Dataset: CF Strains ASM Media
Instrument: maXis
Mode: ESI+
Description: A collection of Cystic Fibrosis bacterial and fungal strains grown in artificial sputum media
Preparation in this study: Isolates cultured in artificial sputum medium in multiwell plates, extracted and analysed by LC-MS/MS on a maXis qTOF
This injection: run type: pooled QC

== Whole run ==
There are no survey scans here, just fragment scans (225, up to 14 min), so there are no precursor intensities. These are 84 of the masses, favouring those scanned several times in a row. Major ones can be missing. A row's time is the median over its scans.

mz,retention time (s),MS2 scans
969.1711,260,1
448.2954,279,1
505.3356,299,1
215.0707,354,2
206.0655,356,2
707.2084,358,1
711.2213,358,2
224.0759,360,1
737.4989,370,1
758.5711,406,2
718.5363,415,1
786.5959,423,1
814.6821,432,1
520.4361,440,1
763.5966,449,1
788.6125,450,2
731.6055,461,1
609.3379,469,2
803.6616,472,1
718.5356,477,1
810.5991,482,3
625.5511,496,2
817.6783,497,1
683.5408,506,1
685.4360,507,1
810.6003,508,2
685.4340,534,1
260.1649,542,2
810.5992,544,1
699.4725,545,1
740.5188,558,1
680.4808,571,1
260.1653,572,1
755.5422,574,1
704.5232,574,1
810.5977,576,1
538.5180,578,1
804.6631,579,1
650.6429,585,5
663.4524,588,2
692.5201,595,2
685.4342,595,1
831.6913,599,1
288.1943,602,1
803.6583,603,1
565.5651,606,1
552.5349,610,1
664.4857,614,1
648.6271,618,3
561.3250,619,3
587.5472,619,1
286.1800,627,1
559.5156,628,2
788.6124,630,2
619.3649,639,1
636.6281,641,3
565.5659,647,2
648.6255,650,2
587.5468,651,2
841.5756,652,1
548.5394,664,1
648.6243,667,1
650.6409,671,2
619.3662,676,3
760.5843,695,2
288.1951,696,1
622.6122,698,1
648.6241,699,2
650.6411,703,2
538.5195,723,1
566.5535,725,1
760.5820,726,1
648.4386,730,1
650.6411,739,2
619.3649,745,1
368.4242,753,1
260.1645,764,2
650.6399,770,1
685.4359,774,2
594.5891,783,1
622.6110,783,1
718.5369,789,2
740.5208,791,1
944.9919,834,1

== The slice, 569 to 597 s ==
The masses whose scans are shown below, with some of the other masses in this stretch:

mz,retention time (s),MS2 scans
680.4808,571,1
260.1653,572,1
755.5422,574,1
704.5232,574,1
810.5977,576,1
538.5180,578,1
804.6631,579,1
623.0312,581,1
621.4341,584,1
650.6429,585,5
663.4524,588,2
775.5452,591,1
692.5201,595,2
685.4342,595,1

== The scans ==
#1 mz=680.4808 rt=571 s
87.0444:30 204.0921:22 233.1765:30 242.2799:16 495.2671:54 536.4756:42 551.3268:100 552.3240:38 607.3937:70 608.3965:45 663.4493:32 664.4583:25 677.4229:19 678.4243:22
Best ion formula, uncertain: C42H67NO4P+.
Assigned peaks:
- 495.2671 = C30H40O4P+
- 551.3268 = C34H48O4P+
- 552.3240 = C33H47NO4P+
- 607.3937 = C38H56O4P+ (loss of C4H11N)
- 663.4493 = C42H64O4P+ (loss of NH3)

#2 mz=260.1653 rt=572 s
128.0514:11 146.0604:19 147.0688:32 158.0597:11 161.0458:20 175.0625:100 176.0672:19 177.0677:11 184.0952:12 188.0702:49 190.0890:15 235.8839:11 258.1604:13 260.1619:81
Tentative formulas, best first: C16H22NO2+ 0.80. If right, neutral C16H21NO2, [M+H]+. If C16H22NO2+: fragment formulas: 188.0702 C11H10NO2+, 158.0597 C10H8NO+, 146.0604 C9H8NO+. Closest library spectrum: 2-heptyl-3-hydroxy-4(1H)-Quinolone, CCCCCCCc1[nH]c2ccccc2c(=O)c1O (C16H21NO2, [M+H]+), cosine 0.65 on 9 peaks; too weak to name it.

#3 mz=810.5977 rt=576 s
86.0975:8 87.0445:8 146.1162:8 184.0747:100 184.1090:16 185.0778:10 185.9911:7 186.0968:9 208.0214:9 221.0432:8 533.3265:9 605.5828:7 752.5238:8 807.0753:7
Ion C46H85NO8P+, likely [M+H]+ of C46H84NO8P; structure open.
Assigned peaks:
- 86.0975 = C5H12N+
- 87.0445 = C4H7O2+
- 184.1090 = C6H19NO3P+
- 208.0214 = C2H11NO8P+
- 533.3265 = C27H50O8P+
- 752.5238 = C42H75NO8P+ (loss of C4H10)

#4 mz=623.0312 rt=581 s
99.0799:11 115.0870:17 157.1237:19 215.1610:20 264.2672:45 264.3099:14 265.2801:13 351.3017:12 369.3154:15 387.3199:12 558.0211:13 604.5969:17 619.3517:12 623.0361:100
By mass alone: 157.1237 C9H17O2+, 115.0870 C5H11N2O+. No formula scored well. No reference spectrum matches.

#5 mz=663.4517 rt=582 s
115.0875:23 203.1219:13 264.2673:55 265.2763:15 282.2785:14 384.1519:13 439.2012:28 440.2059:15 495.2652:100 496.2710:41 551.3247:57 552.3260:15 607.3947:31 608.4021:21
Tentatively Tris(2,4-di-tert-butylphenyl)phosphate, CC(C)(C)c1ccc(OP(=O)(Oc2ccc(C(C)(C)C)cc2C(C)(C)C)Oc2ccc(C(C)(C)C)cc2C(C)(C)C)c(C(C)(C)C)c1 or a related isomer (C42H63O4P, [M+H]+).

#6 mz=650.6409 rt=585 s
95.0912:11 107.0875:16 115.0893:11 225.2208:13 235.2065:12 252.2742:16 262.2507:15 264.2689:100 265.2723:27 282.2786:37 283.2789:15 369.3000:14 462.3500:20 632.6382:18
Tentatively the lipid Cer 42:1;O2 (C42H83NO3, [M+H]+).
Assigned peaks:
- 225.2208 = C15H29O+
- 235.2065 = C16H27O+
- 264.2689 = C18H34N+
- 282.2786 = C18H36NO+
- 632.6382 = C42H82NO2+ (loss of H2O)

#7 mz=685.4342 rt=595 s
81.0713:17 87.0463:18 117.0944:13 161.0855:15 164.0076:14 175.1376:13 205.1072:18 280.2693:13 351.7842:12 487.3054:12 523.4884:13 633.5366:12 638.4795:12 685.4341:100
Best ion formula, uncertain: C42H63NaO4P+. Another ion of the same compound would help confirm this.

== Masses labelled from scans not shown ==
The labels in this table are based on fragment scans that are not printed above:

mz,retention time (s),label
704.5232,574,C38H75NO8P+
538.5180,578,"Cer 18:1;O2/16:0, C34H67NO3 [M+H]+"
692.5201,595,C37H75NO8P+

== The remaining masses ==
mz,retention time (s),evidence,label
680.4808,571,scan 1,tentatively C42H67NO4P+
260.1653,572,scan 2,no label
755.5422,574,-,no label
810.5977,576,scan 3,probably C46H84NO8P [M+H]+
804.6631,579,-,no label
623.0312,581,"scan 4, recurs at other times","no label (perhaps background, or a peak's tail)"
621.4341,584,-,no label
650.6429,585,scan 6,"tentatively Cer 42:1;O2, C42H83NO3 [M+H]+"
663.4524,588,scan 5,"tentatively Tris(2,4-di-tert-butylphenyl)phosphate or an isomer, C42H63O4P [M+H]+, usually a lab contaminant"
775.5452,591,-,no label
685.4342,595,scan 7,tentatively C42H63NaO4P+